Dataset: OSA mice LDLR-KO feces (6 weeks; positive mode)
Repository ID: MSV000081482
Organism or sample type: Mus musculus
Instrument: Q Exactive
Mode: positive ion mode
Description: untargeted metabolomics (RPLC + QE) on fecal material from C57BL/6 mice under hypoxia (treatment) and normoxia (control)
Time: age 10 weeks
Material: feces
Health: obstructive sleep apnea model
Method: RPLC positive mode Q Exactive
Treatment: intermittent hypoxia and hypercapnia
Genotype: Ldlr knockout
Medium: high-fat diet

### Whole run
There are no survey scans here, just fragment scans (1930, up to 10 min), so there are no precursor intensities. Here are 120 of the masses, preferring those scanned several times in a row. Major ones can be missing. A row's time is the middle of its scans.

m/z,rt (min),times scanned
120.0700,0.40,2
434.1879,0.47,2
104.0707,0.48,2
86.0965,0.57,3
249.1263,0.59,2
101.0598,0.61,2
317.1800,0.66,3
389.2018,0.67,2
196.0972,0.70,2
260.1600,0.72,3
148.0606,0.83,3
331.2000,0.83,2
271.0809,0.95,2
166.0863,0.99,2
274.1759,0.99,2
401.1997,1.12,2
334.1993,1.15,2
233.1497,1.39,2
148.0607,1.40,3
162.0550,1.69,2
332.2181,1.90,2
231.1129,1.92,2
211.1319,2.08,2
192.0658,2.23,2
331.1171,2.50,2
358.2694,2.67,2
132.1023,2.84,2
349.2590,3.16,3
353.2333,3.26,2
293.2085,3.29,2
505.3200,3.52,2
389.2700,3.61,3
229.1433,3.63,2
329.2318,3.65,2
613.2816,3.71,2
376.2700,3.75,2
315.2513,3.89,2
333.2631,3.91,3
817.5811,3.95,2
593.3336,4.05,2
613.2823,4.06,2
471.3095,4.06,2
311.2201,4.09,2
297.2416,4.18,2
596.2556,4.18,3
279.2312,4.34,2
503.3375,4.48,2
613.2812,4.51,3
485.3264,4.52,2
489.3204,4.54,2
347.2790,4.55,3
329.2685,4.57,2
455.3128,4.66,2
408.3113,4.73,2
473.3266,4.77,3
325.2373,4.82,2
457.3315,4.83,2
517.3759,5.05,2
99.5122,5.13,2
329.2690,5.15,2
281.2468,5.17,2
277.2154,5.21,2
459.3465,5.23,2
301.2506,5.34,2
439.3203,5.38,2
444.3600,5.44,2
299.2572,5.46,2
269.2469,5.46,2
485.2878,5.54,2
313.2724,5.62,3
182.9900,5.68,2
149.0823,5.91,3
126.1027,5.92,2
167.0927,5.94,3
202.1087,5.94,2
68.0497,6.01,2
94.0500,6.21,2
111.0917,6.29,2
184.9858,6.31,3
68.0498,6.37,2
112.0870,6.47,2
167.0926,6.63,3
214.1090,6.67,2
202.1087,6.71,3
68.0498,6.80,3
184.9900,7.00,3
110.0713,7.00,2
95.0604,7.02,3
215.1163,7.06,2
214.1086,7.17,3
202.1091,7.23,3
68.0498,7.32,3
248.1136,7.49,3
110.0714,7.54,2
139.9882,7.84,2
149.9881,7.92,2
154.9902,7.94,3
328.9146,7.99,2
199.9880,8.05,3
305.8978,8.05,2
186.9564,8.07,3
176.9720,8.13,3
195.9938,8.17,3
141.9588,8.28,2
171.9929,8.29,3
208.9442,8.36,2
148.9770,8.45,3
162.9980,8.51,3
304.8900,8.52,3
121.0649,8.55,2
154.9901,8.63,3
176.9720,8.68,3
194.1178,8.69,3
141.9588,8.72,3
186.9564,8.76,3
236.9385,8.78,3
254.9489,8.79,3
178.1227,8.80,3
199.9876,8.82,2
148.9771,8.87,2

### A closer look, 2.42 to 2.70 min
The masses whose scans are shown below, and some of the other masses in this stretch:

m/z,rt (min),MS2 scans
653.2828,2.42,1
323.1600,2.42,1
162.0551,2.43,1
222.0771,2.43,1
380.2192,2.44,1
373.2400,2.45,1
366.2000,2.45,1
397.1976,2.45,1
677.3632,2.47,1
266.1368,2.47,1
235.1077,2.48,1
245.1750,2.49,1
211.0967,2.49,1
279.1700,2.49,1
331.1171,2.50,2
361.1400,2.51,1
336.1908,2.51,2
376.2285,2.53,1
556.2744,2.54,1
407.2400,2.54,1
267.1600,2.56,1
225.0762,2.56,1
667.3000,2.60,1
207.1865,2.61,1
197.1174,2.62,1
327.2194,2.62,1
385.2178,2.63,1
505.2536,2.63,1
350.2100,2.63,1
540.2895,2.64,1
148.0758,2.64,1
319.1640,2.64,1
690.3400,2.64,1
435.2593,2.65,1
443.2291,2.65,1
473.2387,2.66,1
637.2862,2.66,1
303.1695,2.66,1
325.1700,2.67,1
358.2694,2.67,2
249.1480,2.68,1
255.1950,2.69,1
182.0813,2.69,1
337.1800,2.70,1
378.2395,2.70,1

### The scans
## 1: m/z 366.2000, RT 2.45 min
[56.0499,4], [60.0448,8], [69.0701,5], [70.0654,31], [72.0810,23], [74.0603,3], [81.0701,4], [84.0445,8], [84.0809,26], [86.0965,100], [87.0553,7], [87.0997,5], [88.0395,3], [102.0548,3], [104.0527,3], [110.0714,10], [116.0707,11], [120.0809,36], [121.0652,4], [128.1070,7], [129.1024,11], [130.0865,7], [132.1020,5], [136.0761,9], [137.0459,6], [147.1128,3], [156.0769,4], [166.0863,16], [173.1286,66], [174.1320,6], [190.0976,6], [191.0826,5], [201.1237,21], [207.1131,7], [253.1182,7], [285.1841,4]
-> Ion C18H28N3O5+, likely [M+H]+ of C18H27N3O5; structure open. Confidence 0.94.
Possible structures for C18H27N3O5 [M+H]+ (probability): Ile-Ser-Phe, CCC(C)C(N)C(=O)NC(CO)C(=O)NC(Cc1ccccc1)C(=O)O 50% | Leu-Ser-Phe, CC(C)CC(N)C(=O)NC(CO)C(=O)NC(Cc1ccccc1)C(=O)O 12% | other 38%

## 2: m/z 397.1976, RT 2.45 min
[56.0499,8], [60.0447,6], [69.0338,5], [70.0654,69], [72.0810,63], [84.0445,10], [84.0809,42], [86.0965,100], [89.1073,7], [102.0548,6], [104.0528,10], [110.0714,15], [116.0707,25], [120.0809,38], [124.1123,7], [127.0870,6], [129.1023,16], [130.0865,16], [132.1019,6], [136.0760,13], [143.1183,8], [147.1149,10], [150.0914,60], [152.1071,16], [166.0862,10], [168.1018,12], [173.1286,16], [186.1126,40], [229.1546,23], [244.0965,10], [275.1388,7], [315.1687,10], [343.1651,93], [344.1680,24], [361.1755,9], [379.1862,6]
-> Ion C19H29N2O7+, likely [M+H]+ of C19H28N2O7; structure open. Confidence 0.91.

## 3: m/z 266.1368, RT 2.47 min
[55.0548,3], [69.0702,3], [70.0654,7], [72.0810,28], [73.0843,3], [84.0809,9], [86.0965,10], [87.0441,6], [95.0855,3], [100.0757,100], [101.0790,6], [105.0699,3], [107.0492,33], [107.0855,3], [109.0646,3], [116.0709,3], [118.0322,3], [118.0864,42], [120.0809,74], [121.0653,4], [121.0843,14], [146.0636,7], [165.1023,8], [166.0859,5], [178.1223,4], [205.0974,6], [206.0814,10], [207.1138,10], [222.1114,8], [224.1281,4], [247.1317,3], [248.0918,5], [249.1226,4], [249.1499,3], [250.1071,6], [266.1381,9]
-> Composition C14H20NO4+; not identified further. Confidence 1.00.

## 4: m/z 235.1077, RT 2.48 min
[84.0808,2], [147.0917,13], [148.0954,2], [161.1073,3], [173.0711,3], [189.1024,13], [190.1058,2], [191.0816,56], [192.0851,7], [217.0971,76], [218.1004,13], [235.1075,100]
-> Composition C12H15N2O3+; not identified further. Confidence 1.00.

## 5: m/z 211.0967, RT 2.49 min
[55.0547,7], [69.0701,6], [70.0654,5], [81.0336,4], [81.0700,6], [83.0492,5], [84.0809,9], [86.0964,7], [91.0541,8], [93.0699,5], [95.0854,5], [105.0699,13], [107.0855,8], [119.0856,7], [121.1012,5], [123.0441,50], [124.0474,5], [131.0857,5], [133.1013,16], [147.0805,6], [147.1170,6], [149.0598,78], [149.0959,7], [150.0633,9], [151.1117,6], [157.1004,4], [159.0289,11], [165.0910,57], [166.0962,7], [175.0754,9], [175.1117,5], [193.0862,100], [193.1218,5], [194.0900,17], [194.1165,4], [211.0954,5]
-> Ion C11H15O4+, likely [M+H]+ of C11H14O4; structure open. Confidence 0.95.
Possible structures for C11H14O4 [M+H]+ (probability): O=C(O)CCCCc1cc(O)cc(O)c1 42% | 5-34DiHydroxyPhenylValeric acid, O=C(O)CCCCc1ccc(O)c(O)c1 8% | other 50%

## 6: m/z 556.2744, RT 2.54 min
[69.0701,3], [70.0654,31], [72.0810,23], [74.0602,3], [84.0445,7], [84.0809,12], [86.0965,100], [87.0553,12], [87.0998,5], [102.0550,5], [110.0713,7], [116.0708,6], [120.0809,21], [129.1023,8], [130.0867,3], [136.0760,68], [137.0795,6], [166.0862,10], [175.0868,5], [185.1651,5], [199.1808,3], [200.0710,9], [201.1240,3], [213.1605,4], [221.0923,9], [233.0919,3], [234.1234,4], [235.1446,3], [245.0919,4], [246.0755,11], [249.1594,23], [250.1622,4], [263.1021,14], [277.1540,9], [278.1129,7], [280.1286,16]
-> Composition C28H38N5O7+; not identified further. Confidence 0.98.

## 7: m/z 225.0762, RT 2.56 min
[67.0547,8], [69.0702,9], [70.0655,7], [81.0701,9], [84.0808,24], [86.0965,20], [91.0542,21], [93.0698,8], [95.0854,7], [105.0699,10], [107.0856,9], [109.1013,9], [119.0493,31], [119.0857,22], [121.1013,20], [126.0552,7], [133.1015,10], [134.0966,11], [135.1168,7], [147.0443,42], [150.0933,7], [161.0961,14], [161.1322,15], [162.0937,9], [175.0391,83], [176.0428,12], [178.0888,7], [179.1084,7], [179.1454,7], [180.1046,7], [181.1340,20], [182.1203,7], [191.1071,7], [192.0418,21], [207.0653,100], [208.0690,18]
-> Ion C11H13O5+; neutral C11H12O5, RDBE 6; structure open.

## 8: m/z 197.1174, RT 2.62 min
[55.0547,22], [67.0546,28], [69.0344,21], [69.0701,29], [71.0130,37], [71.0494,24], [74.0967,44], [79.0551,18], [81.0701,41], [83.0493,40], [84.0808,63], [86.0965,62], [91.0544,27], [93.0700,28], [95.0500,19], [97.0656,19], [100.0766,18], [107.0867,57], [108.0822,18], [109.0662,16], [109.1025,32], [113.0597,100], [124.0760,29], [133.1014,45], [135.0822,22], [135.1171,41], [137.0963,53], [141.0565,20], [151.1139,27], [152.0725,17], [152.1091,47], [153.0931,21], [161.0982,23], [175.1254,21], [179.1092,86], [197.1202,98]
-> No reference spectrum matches. No confident formula. Precursor loses C2H4O2 to 137.0963, CH2O2 + H2O to 133.1014. Fragments with one fitting formula: 133.1014 C10H13+, 107.0867 C8H11+, 86.0965 C5H12N+, 81.0701 C6H9+, 74.0967 C4H12N+.

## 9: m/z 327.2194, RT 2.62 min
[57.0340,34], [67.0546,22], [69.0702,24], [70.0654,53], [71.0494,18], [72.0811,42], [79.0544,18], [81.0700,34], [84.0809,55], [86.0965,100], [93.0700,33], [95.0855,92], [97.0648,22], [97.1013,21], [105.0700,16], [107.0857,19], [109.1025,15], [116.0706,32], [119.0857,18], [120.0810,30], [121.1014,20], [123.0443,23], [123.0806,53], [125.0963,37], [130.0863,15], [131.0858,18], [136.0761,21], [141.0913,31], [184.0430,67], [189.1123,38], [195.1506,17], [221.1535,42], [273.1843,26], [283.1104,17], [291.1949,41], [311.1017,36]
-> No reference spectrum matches. No confident formula. Fragments with one fitting formula: 95.0855 C7H11+, 86.0965 C5H12N+, 84.0809 C5H10N+, 72.0811 C4H10N+, 70.0654 C4H8N+.

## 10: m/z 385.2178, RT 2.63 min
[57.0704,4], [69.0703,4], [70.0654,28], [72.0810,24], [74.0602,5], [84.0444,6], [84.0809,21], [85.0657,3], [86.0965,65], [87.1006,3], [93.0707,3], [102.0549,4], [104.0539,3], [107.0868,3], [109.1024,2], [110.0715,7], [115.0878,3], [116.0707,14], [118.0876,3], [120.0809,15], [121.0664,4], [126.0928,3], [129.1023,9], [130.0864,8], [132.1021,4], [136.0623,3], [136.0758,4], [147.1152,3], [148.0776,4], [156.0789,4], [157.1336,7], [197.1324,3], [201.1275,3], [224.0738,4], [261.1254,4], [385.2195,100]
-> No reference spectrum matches. No confident formula. Fragments with one fitting formula: 120.0809 C8H10N+, 86.0965 C5H12N+, 84.0809 C5H10N+, 72.0810 C4H10N+, 70.0654 C4H8N+.

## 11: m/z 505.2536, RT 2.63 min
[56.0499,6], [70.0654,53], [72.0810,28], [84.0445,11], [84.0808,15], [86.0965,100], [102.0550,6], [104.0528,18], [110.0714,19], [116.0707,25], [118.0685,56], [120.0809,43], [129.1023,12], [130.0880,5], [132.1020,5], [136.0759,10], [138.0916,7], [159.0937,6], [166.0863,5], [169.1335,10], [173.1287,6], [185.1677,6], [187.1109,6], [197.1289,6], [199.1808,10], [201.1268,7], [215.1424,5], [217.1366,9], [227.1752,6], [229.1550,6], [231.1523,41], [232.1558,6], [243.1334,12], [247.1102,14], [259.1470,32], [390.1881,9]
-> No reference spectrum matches. No confident formula. Fragments with one fitting formula: 120.0809 C8H10N+, 116.0707 C5H10NO2+, 86.0965 C5H12N+, 72.0810 C4H10N+, 70.0654 C4H8N+.

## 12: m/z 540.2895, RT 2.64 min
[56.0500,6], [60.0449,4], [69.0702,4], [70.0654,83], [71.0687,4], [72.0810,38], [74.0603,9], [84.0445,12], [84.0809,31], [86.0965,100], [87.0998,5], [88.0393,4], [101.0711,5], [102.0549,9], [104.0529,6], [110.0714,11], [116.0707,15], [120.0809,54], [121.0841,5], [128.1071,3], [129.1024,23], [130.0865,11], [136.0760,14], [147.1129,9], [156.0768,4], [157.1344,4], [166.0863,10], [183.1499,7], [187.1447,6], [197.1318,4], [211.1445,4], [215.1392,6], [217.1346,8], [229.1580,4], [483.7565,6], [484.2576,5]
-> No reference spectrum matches. No confident formula. Fragments with one fitting formula: 120.0809 C8H10N+, 86.0965 C5H12N+, 84.0809 C5H10N+, 72.0810 C4H10N+, 70.0654 C4H8N+.

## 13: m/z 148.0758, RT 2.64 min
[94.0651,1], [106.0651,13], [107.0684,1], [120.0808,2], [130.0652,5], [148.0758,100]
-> Composition C9H10NO+; not identified further. May be an in-source fragment. Confidence 1.00.

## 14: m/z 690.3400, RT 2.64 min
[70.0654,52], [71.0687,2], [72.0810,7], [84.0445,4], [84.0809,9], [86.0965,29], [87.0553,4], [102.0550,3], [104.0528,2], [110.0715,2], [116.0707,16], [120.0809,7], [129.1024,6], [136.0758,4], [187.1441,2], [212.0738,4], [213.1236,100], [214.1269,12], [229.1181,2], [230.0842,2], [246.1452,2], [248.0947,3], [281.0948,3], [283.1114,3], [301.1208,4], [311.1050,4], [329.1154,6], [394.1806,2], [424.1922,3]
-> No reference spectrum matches. No confident formula. Fragments with one fitting formula: 120.0809 C8H10N+, 116.0707 C5H10NO2+, 86.0965 C5H12N+, 84.0809 C5H10N+, 70.0654 C4H8N+.

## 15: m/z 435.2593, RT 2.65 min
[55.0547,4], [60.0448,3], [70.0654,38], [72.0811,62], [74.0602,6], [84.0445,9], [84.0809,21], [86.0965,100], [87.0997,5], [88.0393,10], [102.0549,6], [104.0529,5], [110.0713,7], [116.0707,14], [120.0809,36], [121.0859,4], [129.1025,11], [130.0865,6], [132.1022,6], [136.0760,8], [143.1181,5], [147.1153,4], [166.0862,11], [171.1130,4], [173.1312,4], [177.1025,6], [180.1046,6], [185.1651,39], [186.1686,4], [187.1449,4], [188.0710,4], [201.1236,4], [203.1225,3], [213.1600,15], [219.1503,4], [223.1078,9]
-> Ion C22H35N4O5+, likely [M+H]+ of C22H34N4O5; structure open. Confidence 0.98.

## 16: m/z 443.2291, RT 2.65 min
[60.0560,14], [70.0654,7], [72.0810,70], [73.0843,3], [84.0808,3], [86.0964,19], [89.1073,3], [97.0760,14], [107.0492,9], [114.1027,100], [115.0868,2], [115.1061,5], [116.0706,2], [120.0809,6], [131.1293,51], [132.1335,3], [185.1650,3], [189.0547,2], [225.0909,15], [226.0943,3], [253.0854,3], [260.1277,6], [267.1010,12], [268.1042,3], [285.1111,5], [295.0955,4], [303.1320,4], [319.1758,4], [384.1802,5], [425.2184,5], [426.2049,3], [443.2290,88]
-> Ion C23H31N4O5+, likely [M+H]+ of C23H30N4O5; structure open. Confidence 0.99.

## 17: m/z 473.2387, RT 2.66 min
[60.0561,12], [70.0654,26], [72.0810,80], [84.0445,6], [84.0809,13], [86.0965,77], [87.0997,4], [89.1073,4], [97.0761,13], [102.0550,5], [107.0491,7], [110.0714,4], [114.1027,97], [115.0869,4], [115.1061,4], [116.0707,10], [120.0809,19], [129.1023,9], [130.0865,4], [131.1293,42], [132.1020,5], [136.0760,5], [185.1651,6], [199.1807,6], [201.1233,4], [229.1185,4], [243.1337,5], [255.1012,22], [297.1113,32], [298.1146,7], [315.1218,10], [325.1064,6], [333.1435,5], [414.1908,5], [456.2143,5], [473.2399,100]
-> Ion C24H33N4O6+, likely [M+H]+ of C24H32N4O6; structure open. This scan alone may not settle the call. Confidence 0.86.

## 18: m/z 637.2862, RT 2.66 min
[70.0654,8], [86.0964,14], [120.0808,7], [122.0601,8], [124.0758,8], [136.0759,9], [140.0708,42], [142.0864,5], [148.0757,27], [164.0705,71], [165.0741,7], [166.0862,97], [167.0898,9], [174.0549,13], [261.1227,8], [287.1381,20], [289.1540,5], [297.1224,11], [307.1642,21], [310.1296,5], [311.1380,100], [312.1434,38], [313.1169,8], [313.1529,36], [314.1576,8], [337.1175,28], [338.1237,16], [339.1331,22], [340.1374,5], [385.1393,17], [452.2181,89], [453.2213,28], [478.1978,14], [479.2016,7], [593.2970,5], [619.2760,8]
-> Best ion formula, uncertain: C33H41N4O9+. Confidence 0.74.

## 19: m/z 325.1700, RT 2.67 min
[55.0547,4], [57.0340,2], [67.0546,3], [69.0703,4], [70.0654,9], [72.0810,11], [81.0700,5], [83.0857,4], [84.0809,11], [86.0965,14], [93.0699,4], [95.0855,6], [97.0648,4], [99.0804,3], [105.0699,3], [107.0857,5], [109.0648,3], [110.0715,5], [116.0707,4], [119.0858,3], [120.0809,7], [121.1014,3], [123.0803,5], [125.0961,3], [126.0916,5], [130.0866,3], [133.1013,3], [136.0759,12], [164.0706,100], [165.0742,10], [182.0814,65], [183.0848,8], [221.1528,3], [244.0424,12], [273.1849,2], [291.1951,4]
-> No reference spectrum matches. No confident formula. Fragments with one fitting formula: 120.0809 C8H10N+, 86.0965 C5H12N+, 84.0809 C5H10N+, 72.0810 C4H10N+, 70.0654 C4H8N+.

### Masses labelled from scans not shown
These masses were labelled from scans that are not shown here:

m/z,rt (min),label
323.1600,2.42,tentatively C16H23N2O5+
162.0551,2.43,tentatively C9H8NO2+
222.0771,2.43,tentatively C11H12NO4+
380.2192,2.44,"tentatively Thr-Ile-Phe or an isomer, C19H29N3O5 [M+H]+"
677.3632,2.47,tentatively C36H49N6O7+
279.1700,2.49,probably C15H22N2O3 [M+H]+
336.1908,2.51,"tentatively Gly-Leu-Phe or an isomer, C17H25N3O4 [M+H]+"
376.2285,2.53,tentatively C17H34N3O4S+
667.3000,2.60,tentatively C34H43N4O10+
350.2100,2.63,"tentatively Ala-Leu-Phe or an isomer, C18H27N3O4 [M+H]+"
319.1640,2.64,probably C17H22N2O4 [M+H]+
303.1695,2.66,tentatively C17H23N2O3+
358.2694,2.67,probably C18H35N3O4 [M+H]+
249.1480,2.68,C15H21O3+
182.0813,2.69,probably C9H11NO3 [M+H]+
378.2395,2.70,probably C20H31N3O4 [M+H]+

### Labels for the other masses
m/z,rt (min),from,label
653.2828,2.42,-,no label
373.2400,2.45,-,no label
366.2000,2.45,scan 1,probably C18H27N3O5 [M+H]+
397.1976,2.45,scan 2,probably C19H28N2O7 [M+H]+
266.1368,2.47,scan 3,C14H20NO4+
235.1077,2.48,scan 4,C12H15N2O3+
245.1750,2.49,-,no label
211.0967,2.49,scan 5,probably C11H14O4 [M+H]+
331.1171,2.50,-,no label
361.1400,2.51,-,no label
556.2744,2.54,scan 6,C28H38N5O7+
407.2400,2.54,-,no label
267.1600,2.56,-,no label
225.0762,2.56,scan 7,C11H13O5+
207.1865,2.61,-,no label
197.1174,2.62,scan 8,no label
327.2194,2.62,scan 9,no label
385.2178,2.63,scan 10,no label
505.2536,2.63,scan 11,no label
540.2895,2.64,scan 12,no label
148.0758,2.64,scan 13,C9H10NO+
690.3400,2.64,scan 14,no label
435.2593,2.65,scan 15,probably C22H34N4O5 [M+H]+
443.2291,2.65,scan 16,probably C23H30N4O5 [M+H]+
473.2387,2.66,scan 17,probably C24H32N4O6 [M+H]+
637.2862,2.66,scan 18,tentatively C33H41N4O9+
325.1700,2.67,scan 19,no label
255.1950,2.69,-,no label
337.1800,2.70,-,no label